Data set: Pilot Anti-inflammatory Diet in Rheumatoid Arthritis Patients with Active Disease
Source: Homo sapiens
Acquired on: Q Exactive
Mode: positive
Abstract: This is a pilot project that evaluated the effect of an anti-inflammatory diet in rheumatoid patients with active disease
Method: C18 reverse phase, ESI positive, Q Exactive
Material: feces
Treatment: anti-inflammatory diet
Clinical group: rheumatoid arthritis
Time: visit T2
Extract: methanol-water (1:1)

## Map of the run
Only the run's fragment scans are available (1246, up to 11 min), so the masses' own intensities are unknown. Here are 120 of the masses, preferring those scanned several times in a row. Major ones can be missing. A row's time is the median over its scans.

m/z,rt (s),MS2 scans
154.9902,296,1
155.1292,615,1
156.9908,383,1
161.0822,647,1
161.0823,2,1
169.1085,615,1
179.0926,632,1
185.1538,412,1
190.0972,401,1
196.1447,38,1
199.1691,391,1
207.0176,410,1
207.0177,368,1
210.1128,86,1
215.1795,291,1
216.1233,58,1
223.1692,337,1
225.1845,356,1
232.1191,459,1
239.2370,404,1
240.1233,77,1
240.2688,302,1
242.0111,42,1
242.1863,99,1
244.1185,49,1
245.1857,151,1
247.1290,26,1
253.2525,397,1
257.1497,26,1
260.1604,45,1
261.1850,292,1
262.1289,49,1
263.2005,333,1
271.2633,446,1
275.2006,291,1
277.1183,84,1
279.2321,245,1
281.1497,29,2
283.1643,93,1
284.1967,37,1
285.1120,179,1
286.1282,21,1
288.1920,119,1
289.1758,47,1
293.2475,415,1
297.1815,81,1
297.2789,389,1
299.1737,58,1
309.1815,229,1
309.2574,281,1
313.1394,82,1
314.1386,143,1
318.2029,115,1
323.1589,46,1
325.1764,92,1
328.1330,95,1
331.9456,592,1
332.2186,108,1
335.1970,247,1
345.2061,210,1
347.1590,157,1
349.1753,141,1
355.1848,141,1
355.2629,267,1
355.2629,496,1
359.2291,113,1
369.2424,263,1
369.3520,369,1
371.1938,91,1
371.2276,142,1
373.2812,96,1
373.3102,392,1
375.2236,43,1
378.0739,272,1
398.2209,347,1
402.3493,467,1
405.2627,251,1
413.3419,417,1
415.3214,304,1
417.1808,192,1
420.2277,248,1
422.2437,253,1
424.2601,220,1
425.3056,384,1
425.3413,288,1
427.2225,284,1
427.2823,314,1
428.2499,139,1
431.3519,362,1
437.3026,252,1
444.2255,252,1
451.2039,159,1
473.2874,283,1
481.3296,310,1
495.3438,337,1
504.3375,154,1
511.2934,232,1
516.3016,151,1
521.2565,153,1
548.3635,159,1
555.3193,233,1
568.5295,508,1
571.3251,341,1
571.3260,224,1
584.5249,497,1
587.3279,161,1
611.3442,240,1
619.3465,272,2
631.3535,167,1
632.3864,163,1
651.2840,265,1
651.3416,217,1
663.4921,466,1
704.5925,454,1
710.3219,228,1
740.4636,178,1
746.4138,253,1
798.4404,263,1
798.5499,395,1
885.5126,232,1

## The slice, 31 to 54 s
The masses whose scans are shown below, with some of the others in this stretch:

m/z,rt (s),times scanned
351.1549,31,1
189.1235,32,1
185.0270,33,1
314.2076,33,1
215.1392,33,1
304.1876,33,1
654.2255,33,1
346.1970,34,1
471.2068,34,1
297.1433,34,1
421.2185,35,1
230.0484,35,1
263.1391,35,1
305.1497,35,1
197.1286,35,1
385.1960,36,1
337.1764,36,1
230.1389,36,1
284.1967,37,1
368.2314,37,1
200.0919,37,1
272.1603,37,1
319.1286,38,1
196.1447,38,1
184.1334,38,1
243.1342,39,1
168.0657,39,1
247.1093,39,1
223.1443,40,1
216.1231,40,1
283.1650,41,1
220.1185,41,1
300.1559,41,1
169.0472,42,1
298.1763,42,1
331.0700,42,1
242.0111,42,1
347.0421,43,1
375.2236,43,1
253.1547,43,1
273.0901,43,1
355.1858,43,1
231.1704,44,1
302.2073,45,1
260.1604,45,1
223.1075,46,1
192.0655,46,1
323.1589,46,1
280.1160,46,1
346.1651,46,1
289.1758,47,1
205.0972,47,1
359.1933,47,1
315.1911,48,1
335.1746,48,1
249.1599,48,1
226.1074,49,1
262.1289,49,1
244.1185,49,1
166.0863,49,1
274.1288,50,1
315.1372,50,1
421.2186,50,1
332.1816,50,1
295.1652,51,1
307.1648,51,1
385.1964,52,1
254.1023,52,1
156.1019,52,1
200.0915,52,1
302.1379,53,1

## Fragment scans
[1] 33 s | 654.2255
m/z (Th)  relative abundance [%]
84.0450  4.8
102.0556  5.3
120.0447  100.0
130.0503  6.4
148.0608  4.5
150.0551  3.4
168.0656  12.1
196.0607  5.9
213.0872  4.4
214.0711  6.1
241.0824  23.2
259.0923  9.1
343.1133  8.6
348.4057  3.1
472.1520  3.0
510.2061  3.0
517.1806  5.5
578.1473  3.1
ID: C27H36N5O14+; most likely C27H35N5O14 as [M+H]+. No structure assigned. Class: Carboxylic acids and derivatives.
Fragment ions:
  84.0450 C4H6NO+
  102.0556 C4H8NO2+
  120.0447 C7H6NO+
  130.0503 C5H8NO3+
  148.0608 C5H10NO4+
  168.0656 C8H10NO3+
  196.0607 C9H10NO4+
  213.0872 C9H13N2O4+
  214.0711 C9H12NO5+
  241.0824 C10H13N2O5+
  259.0923 C10H15N2O6+
Structure candidates for C27H35N5O14 [M+H]+, most likely first:
  22% Nc1ccc(C(=O)NC(CCC(=O)NC(CCC(=O)NC(CCC(=O)NC(CCC(=O)O)C(=O)O)C(=O)O)C(=O)O)C(=O)O)cc1 (in silico)
  78% not listed

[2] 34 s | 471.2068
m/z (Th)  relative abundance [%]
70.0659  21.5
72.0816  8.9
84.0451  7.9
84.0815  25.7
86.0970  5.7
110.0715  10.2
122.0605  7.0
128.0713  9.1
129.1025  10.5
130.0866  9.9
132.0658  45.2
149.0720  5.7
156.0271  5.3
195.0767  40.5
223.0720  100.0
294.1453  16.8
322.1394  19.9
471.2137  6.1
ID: By mass alone: 132.0658 C5H10NO3+, 130.0866 C6H12NO2+, 129.1025 C6H13N2O+, 128.0713 C6H10NO2+, 122.0605 C7H8NO+, 110.0715 C5H8N3+, 86.0970 C5H12N+, 84.0815 C5H10N+, 84.0451 C4H6NO+, 70.0659 C4H8N+. Often a marker: 84.0815 (lysine or pipecolate immonium), 70.0659 (proline immonium); isomers are possible. No confident formula. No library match.

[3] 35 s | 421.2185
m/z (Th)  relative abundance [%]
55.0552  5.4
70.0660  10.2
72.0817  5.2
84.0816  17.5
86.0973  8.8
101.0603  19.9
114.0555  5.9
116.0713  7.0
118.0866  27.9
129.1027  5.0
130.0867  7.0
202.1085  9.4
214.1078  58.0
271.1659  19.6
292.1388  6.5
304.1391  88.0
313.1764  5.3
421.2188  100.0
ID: Candidate ion formulas, none certain: C18H33N2O9+ 0.51. If C18H33N2O9+: fragments: 313.1764 C15H25N2O5+, 304.1391 C13H22NO7+, 292.1388 C12H22NO7+, 271.1659 C13H23N2O4+, 214.1078 C10H16NO4+, 202.1085 C9H16NO4+, 130.0867 C6H12NO2+, 129.1027 C6H13N2O+, 118.0866 C5H12NO2+, 116.0713 C5H10NO2+, 114.0555 C5H8NO2+, 101.0603 C5H9O2+, 86.0973 C5H12N+, 84.0816 C5H10N+, 72.0817 C4H10N+, 70.0660 C4H8N+, 55.0552 C4H7+. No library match.

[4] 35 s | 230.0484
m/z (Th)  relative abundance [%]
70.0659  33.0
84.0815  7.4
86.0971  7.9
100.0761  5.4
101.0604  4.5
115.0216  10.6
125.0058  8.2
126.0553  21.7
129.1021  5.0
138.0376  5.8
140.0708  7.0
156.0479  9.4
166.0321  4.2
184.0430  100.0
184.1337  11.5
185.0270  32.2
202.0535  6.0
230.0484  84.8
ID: C9H12NO4S+; most likely C9H11NO4S as [M+H]+. No structure assigned. Class: Carboxylic acids and derivatives.
Fragment ions:
  70.0659 C4H8N+ loss of C5H4O4S
  84.0815 C5H10N+ loss of C4H2O4S
  100.0761 C5H10NO+ loss of C4H2O3S
  101.0604 C5H9O2+ loss of C4H3NO2S
  115.0216 C5H7OS+ loss of C4H5NO3
  125.0058 C6H5OS+ loss of C3H7NO3
  126.0553 C6H8NO2+ loss of C3H4O2S
  138.0376 C7H8NS+ loss of C2H4O4
  140.0708 C7H10NO2+ loss of C2H2O2S
  156.0479 C7H10NOS+ loss of C2H2O3
  166.0321 C8H8NOS+ loss of CH2O2 + H2O
  184.0430 C8H10NO2S+ loss of CH2O2
  185.0270 C8H9O3S+ loss of CH3NO
  202.0535 C8H12NO3S+ loss of CO
  230.0484 C9H12NO4S+ precursor
Structure candidates for C9H11NO4S [M+H]+, most likely first:
  7% CC1=C(C)C(=O)N(C(CS)C(=O)O)C1=O (in silico)
  5% CC1=C(O)C(=O)C2(C)SCC(C(=O)O)N12
  88% not listed

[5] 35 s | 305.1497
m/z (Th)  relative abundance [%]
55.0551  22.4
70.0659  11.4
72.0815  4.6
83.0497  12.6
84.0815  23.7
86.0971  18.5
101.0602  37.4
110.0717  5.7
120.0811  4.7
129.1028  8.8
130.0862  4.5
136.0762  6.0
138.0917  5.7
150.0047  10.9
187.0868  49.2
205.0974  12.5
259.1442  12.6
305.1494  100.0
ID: Ion formula C16H21N2O4+; adduct and structure open.
Fragment ions:
  55.0551 C4H7+
  70.0659 C4H8N+
  72.0815 C4H10N+
  83.0497 C5H7O+
  84.0815 C5H10N+
  86.0971 C5H12N+
  101.0602 C5H9O2+
  120.0811 C8H10N+ loss of C8H11NO4
  129.1028 C6H13N2O+ loss of C10H8O3
  130.0862 C6H12NO2+ loss of C10H9NO2
  136.0762 C8H10NO+ loss of C8H11NO3
  138.0917 C8H12NO+ loss of C8H9NO3
  187.0868 C11H11N2O+ loss of C5H10O3
  205.0974 C11H13N2O2+ loss of C5H8O2
  259.1442 C15H19N2O2+ loss of CH2O2
  305.1494 C16H21N2O4+ precursor

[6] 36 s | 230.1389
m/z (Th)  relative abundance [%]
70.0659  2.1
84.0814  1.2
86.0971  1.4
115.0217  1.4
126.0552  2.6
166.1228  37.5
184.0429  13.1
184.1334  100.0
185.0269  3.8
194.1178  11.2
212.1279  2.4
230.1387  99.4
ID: C11H20NO4+; most likely C11H19NO4 as [M+H]+. No structure assigned. Class: Carboxylic acids and derivatives.
Fragment ions:
  166.1228 C10H16NO+ loss of CH2O2 + H2O
  184.1334 C10H18NO2+ loss of CH2O2
  194.1178 C11H16NO2+ loss of 2 H2O
  230.1387 C11H20NO4+ precursor
Structure candidates for C11H19NO4 [M+H]+, most likely first:
  24% 1-(5-carboxypentyl)pyrrolidine-2-carboxylic acid, O=C(O)CCCCCN1CCCC1C(=O)O
  13% CC(C)CC(C(=O)O)N1CCCC1C(=O)O
  5% O=C(O)CCCC(NC1CCCC1)C(=O)O
  3% C=CCCCNC(CCCC(=O)O)C(=O)O (in silico)
  55% not listed

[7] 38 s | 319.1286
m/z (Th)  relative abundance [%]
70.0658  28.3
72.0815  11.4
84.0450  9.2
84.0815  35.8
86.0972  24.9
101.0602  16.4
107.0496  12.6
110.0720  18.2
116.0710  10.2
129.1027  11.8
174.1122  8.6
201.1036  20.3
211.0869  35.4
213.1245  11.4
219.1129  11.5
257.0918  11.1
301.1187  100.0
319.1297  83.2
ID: Best ion formula, uncertain: C16H19N2O5+.
Fragment ions:
  70.0658 C4H8N+
  72.0815 C4H10N+
  84.0450 C4H6NO+
  84.0815 C5H10N+
  86.0972 C5H12N+
  101.0602 C5H9O2+
  107.0496 C7H7O+
  116.0710 C5H10NO2+
  129.1027 C6H13N2O+ loss of C10H6O4
  201.1036 C12H13N2O+ loss of C4H6O4
  211.0869 C13H11N2O+ loss of C3H8O4
  219.1129 C12H15N2O2+ loss of C4H4O3
  257.0918 C14H13N2O3+ loss of C2H6O2
  301.1187 C16H17N2O4+ loss of H2O
  319.1297 C16H19N2O5+ precursor

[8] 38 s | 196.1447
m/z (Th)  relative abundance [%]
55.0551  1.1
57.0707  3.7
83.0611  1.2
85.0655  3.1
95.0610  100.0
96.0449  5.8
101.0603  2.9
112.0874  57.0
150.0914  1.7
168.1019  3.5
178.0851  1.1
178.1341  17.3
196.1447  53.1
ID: C10H18N3O+; most likely C10H17N3O as [M+H]+. No structure assigned. Class: Fatty Acyls.
Fragment ions:
  95.0610 C5H7N2+ loss of C5H11NO
  96.0449 C5H6NO+ loss of C5H12N2
  112.0874 C5H10N3+ loss of C5H8O
  178.1341 C10H16N3+ loss of H2O
  196.1447 C10H18N3O+ precursor

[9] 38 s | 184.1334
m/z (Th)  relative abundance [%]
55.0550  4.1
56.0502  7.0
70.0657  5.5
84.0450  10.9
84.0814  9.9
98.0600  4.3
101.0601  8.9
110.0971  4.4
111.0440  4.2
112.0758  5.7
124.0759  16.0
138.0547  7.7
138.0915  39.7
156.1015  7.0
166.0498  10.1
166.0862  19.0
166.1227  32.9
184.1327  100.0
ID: Ion formula C10H18NO2+; adduct and structure open.
Fragment ions:
  55.0550 C4H7+ loss of C6H11NO2
  56.0502 C3H6N+ loss of C7H12O2
  70.0657 C4H8N+ loss of C6H10O2
  84.0450 C4H6NO+ loss of C6H12O
  84.0814 C5H10N+ loss of C5H8O2
  98.0600 C5H8NO+ loss of C5H10O
  101.0601 C5H9O2+ loss of C5H9N
  110.0971 C7H12N+ loss of C3H6O2
  111.0440 C6H7O2+ loss of C4H11N
  112.0758 C6H10NO+ loss of C4H8O
  124.0759 C7H10NO+ loss of C3H8O
  138.0915 C8H12NO+ loss of C2H6O
  156.1015 C8H14NO2+ loss of C2H4
  166.1227 C10H16NO+ loss of H2O
  184.1327 C10H18NO2+ precursor

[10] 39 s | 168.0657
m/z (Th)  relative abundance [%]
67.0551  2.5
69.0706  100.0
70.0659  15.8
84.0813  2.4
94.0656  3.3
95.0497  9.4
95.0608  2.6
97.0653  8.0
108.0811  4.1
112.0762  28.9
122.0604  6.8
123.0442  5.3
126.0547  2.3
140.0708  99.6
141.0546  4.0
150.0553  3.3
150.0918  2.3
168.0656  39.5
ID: Ion formula C8H10NO3+; adduct and structure open.
Fragment ions:
  69.0706 C5H9+ loss of C3HNO3
  70.0659 C4H8N+ loss of C4H2O3
  95.0497 C6H7O+ loss of C2H3NO2
  97.0653 C6H9O+ loss of C2HNO2
  112.0762 C6H10NO+ loss of C2O2
  122.0604 C7H8NO+ loss of CH2O2
  123.0442 C7H7O2+ loss of CH3NO
  140.0708 C7H10NO2+ loss of CO
  141.0546 C7H9O3+ loss of HCN
  168.0656 C8H10NO3+ precursor

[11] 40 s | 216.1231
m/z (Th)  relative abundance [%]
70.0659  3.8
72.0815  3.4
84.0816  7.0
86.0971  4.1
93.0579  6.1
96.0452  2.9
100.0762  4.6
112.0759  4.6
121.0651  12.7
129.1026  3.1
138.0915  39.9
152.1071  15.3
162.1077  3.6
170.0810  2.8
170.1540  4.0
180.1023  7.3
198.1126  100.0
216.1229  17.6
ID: C10H18NO4+; most likely C10H17NO4 as [M+H]+. No structure assigned.
Fragment ions:
  84.0816 C5H10N+ loss of C5H8O4
  86.0971 C5H12N+ loss of C5H6O4
  100.0762 C5H10NO+ loss of C5H8O3
  112.0759 C6H10NO+ loss of C4H8O3
  121.0651 C8H9O+
  138.0915 C8H12NO+ loss of C2H6O3
  152.1071 C9H14NO+ loss of CH2O2 + H2O
  180.1023 C10H14NO2+ loss of 2 H2O
  198.1126 C10H16NO3+ loss of H2O
  216.1229 C10H18NO4+ precursor

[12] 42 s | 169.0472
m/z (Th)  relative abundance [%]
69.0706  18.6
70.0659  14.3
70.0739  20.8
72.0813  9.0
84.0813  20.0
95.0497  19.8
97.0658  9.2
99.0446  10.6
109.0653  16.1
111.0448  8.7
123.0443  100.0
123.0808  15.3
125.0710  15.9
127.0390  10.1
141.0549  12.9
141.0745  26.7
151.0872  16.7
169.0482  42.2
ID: By mass alone: 127.0390 C6H7O3+, 99.0446 C5H7O2+, 69.0706 C5H9+. No confident formula. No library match.

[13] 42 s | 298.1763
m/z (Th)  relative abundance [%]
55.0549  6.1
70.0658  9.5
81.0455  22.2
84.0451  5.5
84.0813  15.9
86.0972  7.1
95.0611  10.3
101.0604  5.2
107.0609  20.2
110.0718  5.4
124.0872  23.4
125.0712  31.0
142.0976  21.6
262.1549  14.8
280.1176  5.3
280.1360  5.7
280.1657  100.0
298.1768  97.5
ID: C14H24N3O4+; most likely C14H23N3O4 as [M+H]+. No structure assigned. Class: Fatty Acyls.
Fragment ions:
  55.0549 C4H7+
  70.0658 C4H8N+
  81.0455 C4H5N2+
  84.0451 C4H6NO+
  84.0813 C5H10N+
  86.0972 C5H12N+
  95.0611 C5H7N2+
  101.0604 C5H9O2+ loss of C9H15N3O2
  107.0609 C6H7N2+ loss of C8H17NO4
  110.0718 C5H8N3+ loss of C9H16O4
  124.0872 C6H10N3+ loss of C8H14O4
  125.0712 C6H9N2O+ loss of C8H15NO3
  142.0976 C6H12N3O+ loss of C8H12O3
  262.1549 C14H20N3O2+ loss of 2 H2O
  280.1657 C14H22N3O3+ loss of H2O
  298.1768 C14H24N3O4+ precursor
Structure candidates for C14H23N3O4 [M+H]+, most likely first:
  20% O=C(O)CCCCCCC(=O)NC(CO)Cc1cnc[nH]1 (in silico)
  80% not listed

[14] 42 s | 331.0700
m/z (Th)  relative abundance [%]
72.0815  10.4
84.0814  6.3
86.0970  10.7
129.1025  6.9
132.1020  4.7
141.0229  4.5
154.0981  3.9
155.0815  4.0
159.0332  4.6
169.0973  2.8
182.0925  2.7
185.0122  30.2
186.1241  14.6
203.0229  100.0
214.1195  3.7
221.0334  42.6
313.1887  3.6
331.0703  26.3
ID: Mass differences fit C6H10O4 to 185.0122. By mass alone: 129.1025 C6H13N2O+, 86.0970 C5H12N+, 84.0814 C5H10N+, 72.0815 C4H10N+. No confident formula. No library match.

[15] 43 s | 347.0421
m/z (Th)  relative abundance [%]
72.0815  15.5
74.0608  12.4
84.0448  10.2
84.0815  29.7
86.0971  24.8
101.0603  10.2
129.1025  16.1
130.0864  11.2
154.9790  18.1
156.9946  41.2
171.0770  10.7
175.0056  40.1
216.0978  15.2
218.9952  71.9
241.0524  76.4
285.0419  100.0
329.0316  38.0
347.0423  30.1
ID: Likely iron adduct ion: FeC12H19O8+.

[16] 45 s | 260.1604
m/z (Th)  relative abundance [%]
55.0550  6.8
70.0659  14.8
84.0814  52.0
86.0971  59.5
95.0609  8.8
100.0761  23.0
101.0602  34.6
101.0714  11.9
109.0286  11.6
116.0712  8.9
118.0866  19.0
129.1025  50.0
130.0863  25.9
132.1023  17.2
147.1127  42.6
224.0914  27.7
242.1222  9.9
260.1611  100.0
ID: C11H22N3O4+; most likely C11H21N3O4 as [M+H]+. No structure assigned. Class: Carboxylic acids and derivatives.
Fragment ions:
  55.0550 C4H7+
  70.0659 C4H8N+ loss of C7H14N2O4
  84.0814 C5H10N+ loss of C6H12N2O4
  86.0971 C5H12N+ loss of C6H10N2O4
  95.0609 C5H7N2+ loss of C6H15NO4
  100.0761 C5H10NO+ loss of C6H12N2O3
  101.0602 C5H9O2+ loss of C6H13N3O2
  101.0714 C4H9N2O+ loss of C7H13NO3
  109.0286 C6H5O2+
  116.0712 C5H10NO2+ loss of C6H12N2O2
  118.0866 C5H12NO2+ loss of C6H10N2O2
  129.1025 C6H13N2O+ loss of C5H9NO3
  130.0863 C6H12NO2+ loss of C5H10N2O2
  132.1023 C6H14NO2+ loss of C5H8N2O2
  147.1127 C6H15N2O2+ loss of C5H7NO2
  260.1611 C11H22N3O4+ precursor
Structure candidates for C11H21N3O4 [M+H]+, most likely first:
  15% Hydroxyprolyl-Lysine, NCCCCC(NC(=O)C1CC(O)CN1)C(=O)O
  8% Gly-Ala-Ile, CCC(C)C(NC(=O)C(C)NC(=O)CN)C(=O)O
  5% CC(=O)NC(C)C(=O)NC(CCCCN)C(=O)O (in silico)
  72% not listed

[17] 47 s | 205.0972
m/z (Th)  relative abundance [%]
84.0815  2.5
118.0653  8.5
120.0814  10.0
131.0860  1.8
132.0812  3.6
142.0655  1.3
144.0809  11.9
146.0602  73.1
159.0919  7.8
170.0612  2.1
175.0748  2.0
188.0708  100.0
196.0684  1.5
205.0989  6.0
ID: C11H12N2O2, seen as [M+H]+. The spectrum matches Tryptophan, NC(Cc1c[nH]c2ccccc12)C(=O)O (MSI level 2). Could also be O=C(O)CNCc1c[nH]c2ccccc12. Class: Organoheterocyclic compounds > Indoles and derivatives.
Fragment ions:
  118.0653 C8H8N+ loss of C3H5NO2
  132.0812 C9H10N+ loss of C2H3NO2
  142.0655 C10H8N+ loss of CH5NO2
  144.0809 C10H10N+ loss of CH3NO2
  146.0602 C9H8NO+ loss of C2H5NO
  159.0919 C10H11N2+ loss of CH2O2
  170.0612 C11H8NO+ loss of H2O + NH3
  188.0708 C11H10NO2+ loss of NH3
  205.0989 C11H13N2O2+ precursor

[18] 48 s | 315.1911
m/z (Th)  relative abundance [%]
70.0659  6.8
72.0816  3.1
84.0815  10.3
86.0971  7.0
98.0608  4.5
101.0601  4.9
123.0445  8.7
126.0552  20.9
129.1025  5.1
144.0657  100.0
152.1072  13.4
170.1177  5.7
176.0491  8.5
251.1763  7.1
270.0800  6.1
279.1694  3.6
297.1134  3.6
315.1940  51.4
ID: C15H27N2O5+; most likely C15H26N2O5 as [M+H]+. No structure assigned.
Fragment ions:
  70.0659 C4H8N+
  84.0815 C5H10N+
  86.0971 C5H12N+
  98.0608 C5H8NO+
  101.0601 C5H9O2+
  123.0445 C7H7O2+ loss of C8H20N2O3
  126.0552 C6H8NO2+ loss of C9H19NO3
  129.1025 C6H13N2O+ loss of C9H14O4
  144.0657 C6H10NO3+ loss of C9H17NO2
  152.1072 C9H14NO+ loss of C6H13NO4
  170.1177 C9H16NO2+ loss of C6H11NO3
  251.1763 C14H23N2O2+ loss of CH2O2 + H2O
  315.1940 C15H27N2O5+ precursor

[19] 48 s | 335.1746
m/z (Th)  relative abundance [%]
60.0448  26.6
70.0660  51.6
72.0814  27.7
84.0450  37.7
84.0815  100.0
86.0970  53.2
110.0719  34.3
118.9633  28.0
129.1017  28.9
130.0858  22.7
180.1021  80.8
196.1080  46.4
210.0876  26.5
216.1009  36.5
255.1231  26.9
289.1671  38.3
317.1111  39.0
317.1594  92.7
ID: By mass alone: 110.0719 C5H8N3+, 86.0970 C5H12N+, 84.0815 C5H10N+, 84.0450 C4H6NO+, 72.0814 C4H10N+, 60.0448 C2H6NO+. Often a marker: 110.0719 (histidine immonium), 86.0970 (leucine or isoleucine immonium), 84.0815 (lysine or pipecolate immonium); isomers are possible. No confident formula. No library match.

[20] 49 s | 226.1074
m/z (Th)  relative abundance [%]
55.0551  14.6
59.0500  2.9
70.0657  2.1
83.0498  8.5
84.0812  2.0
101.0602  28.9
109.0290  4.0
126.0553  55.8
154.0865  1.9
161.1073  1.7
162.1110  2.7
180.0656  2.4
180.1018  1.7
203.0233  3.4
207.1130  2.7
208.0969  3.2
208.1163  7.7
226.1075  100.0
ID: Ion formula C11H16NO4+; adduct and structure open.
Fragment ions:
  55.0551 C4H7+ loss of C7H9NO4
  59.0500 C3H7O+ loss of C8H9NO3
  83.0498 C5H7O+ loss of C6H9NO3
  101.0602 C5H9O2+ loss of C6H7NO2
  109.0290 C6H5O2+ loss of C5H11NO2
  126.0553 C6H8NO2+ loss of C5H8O2
  180.0656 C9H10NO3+ loss of C2H6O
  208.0969 C11H14NO3+ loss of H2O
  226.1075 C11H16NO4+ precursor

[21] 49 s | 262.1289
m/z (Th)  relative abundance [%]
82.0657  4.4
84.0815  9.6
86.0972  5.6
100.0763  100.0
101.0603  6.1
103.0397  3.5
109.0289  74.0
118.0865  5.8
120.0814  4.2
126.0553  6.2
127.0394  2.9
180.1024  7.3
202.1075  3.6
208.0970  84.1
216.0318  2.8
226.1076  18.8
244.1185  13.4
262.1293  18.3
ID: C11H20NO6+; most likely C11H19NO6 as [M+H]+. No structure assigned.
Fragment ions:
  82.0657 C5H8N+ loss of C6H12O6
  84.0815 C5H10N+ loss of C6H10O6
  86.0972 C5H12N+ loss of C6H8O6
  100.0763 C5H10NO+ loss of C6H10O5
  101.0603 C5H9O2+ loss of C6H11NO4
  109.0289 C6H5O2+
  118.0865 C5H12NO2+ loss of C6H8O4
  120.0814 C8H10N+
  126.0553 C6H8NO2+ loss of C5H12O4
  180.1024 C10H14NO2+
  208.0970 C11H14NO3+ loss of 3 H2O
  226.1076 C11H16NO4+ loss of 2 H2O
  244.1185 C11H18NO5+ loss of H2O
  262.1293 C11H20NO6+ precursor
Structure candidates for C11H19NO6 [M+H]+, most likely first:
  14% CC(O)(CC(=O)O)CC(=O)NCCCCC(=O)O (in silico)
  86% not listed

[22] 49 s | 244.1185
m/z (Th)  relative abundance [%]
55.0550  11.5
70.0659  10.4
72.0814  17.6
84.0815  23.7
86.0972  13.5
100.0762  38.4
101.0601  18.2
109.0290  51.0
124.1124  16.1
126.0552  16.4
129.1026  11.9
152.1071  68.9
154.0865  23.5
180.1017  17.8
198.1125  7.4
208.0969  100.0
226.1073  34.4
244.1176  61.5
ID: Comes out with scan 21, and the two masses fit one molecule, C11H19NO6, as [M+H]+ there and [M+H-H2O]+ here. That would make the ion C11H18NO5+.
Fragment ions:
  55.0550 C4H7+ loss of C7H11NO5
  70.0659 C4H8N+ loss of C7H10O5
  72.0814 C4H10N+ loss of C7H8O5
  84.0815 C5H10N+ loss of C6H8O5
  86.0972 C5H12N+ loss of C6H6O5
  100.0762 C5H10NO+ loss of C6H8O4
  101.0601 C5H9O2+ loss of C6H9NO3
  109.0290 C6H5O2+ loss of C5H13NO3
  124.1124 C8H14N+ loss of C3H4O5
  126.0552 C6H8NO2+ loss of C5H10O3
  152.1071 C9H14NO+ loss of C2H4O4
  154.0865 C8H12NO2+ loss of C3H6O3
  180.1017 C10H14NO2+ loss of CH2O2 + H2O
  198.1125 C10H16NO3+ loss of CH2O2
  208.0969 C11H14NO3+ loss of 2 H2O
  226.1073 C11H16NO4+ loss of H2O
  244.1176 C11H18NO5+ precursor
Structure candidates for C11H17NO5 [M+H]+, most likely first:
  13% CC(C)C(NC(=O)CC=CCC(=O)O)C(=O)O (in silico)
  6% CC(C(=O)O)=C(C)C(=O)NC(C(=O)O)C(C)C
  81% not listed

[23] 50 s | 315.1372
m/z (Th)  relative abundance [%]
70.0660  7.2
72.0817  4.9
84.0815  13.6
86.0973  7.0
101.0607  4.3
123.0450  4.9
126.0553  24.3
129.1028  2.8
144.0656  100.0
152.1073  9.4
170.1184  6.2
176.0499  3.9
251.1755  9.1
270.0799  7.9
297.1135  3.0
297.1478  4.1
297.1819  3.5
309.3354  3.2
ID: Candidate ion formulas, none certain: C14H23N2O4S+ 0.51. Top candidate: [M+H]+ of C14H22N2O4S. If C14H23N2O4S+: peaks explained: 270.0799 C12H16NO4S+, 251.1755 C14H23N2O2+, 170.1184 C9H16NO2+, 152.1073 C9H14NO+, 144.0656 C6H10NO3+, 126.0553 C6H8NO2+, 123.0450 C7H7O2+, 101.0607 C5H9O2+, 86.0973 C5H12N+, 84.0815 C5H10N+, 72.0817 C4H10N+, 70.0660 C4H8N+. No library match.

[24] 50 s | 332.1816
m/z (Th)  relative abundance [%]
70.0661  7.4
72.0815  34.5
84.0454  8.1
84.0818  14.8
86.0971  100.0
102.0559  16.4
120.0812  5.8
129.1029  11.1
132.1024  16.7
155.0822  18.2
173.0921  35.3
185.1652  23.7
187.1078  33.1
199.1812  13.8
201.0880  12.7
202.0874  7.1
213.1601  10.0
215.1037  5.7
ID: C14H26N3O6+; most likely C14H25N3O6 as [M+H]+. No structure assigned.
Fragment ions:
  70.0661 C4H8N+
  72.0815 C4H10N+
  84.0454 C4H6NO+
  84.0818 C5H10N+
  86.0971 C5H12N+
  102.0559 C4H8NO2+
  120.0812 C8H10N+
  129.1029 C6H13N2O+
  132.1024 C6H14NO2+
  155.0822 C7H11N2O2+ loss of C7H15NO4
  173.0921 C7H13N2O3+ loss of C7H13NO3
  185.1652 C10H21N2O+ loss of C4H5NO5
  187.1078 C8H15N2O3+ loss of C6H11NO3
  199.1812 C11H23N2O+ loss of C3H3NO5
  201.0880 C8H13N2O4+ loss of C6H13NO2
  202.0874 C12H12NO2+
  213.1601 C11H21N2O2+ loss of C3H5NO4
  215.1037 C9H15N2O4+ loss of C5H11NO2

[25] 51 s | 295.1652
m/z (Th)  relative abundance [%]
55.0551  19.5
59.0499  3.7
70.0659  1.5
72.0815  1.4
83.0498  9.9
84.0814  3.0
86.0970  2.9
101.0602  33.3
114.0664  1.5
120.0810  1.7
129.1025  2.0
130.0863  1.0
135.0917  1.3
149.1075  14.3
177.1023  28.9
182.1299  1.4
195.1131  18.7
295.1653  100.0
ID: Ion formula C15H23N2O4+; adduct and structure open.
Fragment ions:
  55.0551 C4H7+
  59.0499 C3H7O+
  70.0659 C4H8N+
  72.0815 C4H10N+
  83.0498 C5H7O+
  84.0814 C5H10N+
  86.0970 C5H12N+
  101.0602 C5H9O2+ loss of C10H14N2O2
  120.0810 C8H10N+ loss of C7H13NO4
  129.1025 C6H13N2O+ loss of C9H10O3
  149.1075 C9H13N2+ loss of C6H10O4
  177.1023 C10H13N2O+ loss of C5H10O3
  195.1131 C10H15N2O2+ loss of C5H8O2
  295.1653 C15H23N2O4+ precursor

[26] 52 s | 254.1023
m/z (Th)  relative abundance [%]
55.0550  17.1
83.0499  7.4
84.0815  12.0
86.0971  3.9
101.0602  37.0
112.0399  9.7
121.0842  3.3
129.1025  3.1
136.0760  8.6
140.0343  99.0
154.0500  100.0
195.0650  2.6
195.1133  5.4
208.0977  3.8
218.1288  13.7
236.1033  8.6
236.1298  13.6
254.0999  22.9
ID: Ion formula C12H16NO5+; adduct and structure open.
Fragment ions:
  55.0550 C4H7+ loss of C8H9NO5
  83.0499 C5H7O+ loss of C7H9NO4
  84.0815 C5H10N+ loss of C7H6O5
  101.0602 C5H9O2+ loss of C7H7NO3
  112.0399 C5H6NO2+ loss of C7H10O3
  136.0760 C8H10NO+ loss of C4H6O4
  140.0343 C6H6NO3+ loss of C6H10O2
  154.0500 C7H8NO3+ loss of C5H8O2
  254.0999 C12H16NO5+ precursor

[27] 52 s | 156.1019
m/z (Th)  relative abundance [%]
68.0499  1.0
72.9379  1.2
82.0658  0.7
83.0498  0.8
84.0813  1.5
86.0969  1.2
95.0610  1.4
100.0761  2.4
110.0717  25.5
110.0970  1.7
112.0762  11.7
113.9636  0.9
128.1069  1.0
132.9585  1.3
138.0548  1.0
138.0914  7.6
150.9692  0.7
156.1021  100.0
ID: Ion formula C8H14NO2+; adduct and structure open.

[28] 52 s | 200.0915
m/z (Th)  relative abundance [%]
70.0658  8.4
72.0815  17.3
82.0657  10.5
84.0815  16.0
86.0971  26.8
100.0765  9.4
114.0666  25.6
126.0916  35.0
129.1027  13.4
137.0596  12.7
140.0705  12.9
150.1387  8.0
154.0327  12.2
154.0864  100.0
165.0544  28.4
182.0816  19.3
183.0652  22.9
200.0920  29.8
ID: Ion formula C9H14NO4+; adduct and structure open.
Fragment ions:
  70.0658 C4H8N+ loss of C5H6O4
  72.0815 C4H10N+ loss of C5H4O4
  82.0657 C5H8N+ loss of C4H6O4
  84.0815 C5H10N+ loss of C4H4O4
  86.0971 C5H12N+ loss of C4H2O4
  100.0765 C5H10NO+ loss of C4H4O3
  126.0916 C7H12NO+ loss of C2H2O3
  137.0596 C8H9O2+ loss of CH5NO2
  140.0705 C7H10NO2+ loss of C2H4O2
  154.0864 C8H12NO2+ loss of CH2O2
  165.0544 C9H9O3+ loss of H2O + NH3
  182.0816 C9H12NO3+ loss of H2O
  183.0652 C9H11O4+ loss of NH3
  200.0920 C9H14NO4+ precursor
Structure candidates for C9H13NO4 [M+H]+, most likely first:
  7% 1-(2-oxobutanoyl)pyrrolidine-2-carboxylic acid, CCC(=O)C(=O)N1CCCC1C(=O)O
  3% 3-methyl-2-(prop-2-ynoxycarbonylamino)butanoic acid, C#CCOC(=O)NC(C(=O)O)C(C)C
  90% not listed

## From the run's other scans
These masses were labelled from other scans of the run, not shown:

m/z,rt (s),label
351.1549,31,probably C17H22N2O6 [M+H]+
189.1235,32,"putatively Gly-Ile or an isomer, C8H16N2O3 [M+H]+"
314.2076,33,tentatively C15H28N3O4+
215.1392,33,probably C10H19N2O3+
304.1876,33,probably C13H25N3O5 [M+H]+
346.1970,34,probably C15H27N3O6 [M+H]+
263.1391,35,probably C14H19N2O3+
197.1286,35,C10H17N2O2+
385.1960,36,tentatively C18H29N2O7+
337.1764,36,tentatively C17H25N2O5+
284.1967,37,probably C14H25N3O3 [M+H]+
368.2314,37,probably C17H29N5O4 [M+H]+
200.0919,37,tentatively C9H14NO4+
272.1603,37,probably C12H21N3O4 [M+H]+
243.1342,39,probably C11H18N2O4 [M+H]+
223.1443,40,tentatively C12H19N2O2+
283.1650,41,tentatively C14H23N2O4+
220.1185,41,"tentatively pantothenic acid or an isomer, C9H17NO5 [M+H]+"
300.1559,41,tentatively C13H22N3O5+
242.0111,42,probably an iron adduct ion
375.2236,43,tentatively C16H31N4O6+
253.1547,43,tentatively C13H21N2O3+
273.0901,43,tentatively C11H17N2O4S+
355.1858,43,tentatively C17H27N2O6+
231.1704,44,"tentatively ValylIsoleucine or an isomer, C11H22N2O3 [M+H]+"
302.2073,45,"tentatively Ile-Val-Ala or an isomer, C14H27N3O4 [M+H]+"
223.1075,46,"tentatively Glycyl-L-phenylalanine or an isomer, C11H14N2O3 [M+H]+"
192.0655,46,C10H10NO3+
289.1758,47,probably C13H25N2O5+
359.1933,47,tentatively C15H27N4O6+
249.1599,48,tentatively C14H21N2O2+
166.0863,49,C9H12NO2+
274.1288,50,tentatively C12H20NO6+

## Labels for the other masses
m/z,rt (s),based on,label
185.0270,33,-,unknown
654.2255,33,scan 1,probably C27H35N5O14 [M+H]+
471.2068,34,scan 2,unknown
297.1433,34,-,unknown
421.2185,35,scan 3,unknown
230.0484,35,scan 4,probably C9H11NO4S [M+H]+
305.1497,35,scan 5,C16H21N2O4+
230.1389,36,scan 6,probably C11H19NO4 [M+H]+
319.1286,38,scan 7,tentatively C16H19N2O5+
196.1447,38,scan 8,probably C10H17N3O [M+H]+
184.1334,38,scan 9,C10H18NO2+
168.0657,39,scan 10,C8H10NO3+
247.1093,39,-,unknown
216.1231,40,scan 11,probably C10H17NO4 [M+H]+
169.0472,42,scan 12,unknown
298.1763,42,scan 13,probably C14H23N3O4 [M+H]+
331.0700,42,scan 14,unknown
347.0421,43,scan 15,probably an iron adduct ion
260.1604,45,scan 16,probably C11H21N3O4 [M+H]+
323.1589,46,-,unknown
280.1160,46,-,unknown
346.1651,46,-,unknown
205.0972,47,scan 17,"putatively Tryptophan or an isomer, C11H12N2O2 [M+H]+"
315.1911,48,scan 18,probably C15H26N2O5 [M+H]+
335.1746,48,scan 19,unknown
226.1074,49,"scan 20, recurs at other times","C11H16NO4+ (perhaps background, or a peak's tail)"
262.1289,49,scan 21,probably C11H19NO6 [M+H]+
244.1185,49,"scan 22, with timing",probably [M+H-H2O]+ of the molecule that gives 262.1289 (C11H19NO6)
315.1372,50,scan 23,unknown
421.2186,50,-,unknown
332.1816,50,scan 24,probably C14H25N3O6 [M+H]+
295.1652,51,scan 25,C15H23N2O4+
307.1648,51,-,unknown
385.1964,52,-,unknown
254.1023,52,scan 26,C12H16NO5+
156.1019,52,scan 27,probably C8H14NO2+
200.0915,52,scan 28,C9H14NO4+
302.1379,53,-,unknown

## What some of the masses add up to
- At 49 s, 2 masses probably come from one molecule, C11H19NO6: 262.1289 [M+H]+ and 244.1185 [M+H-H2O]+.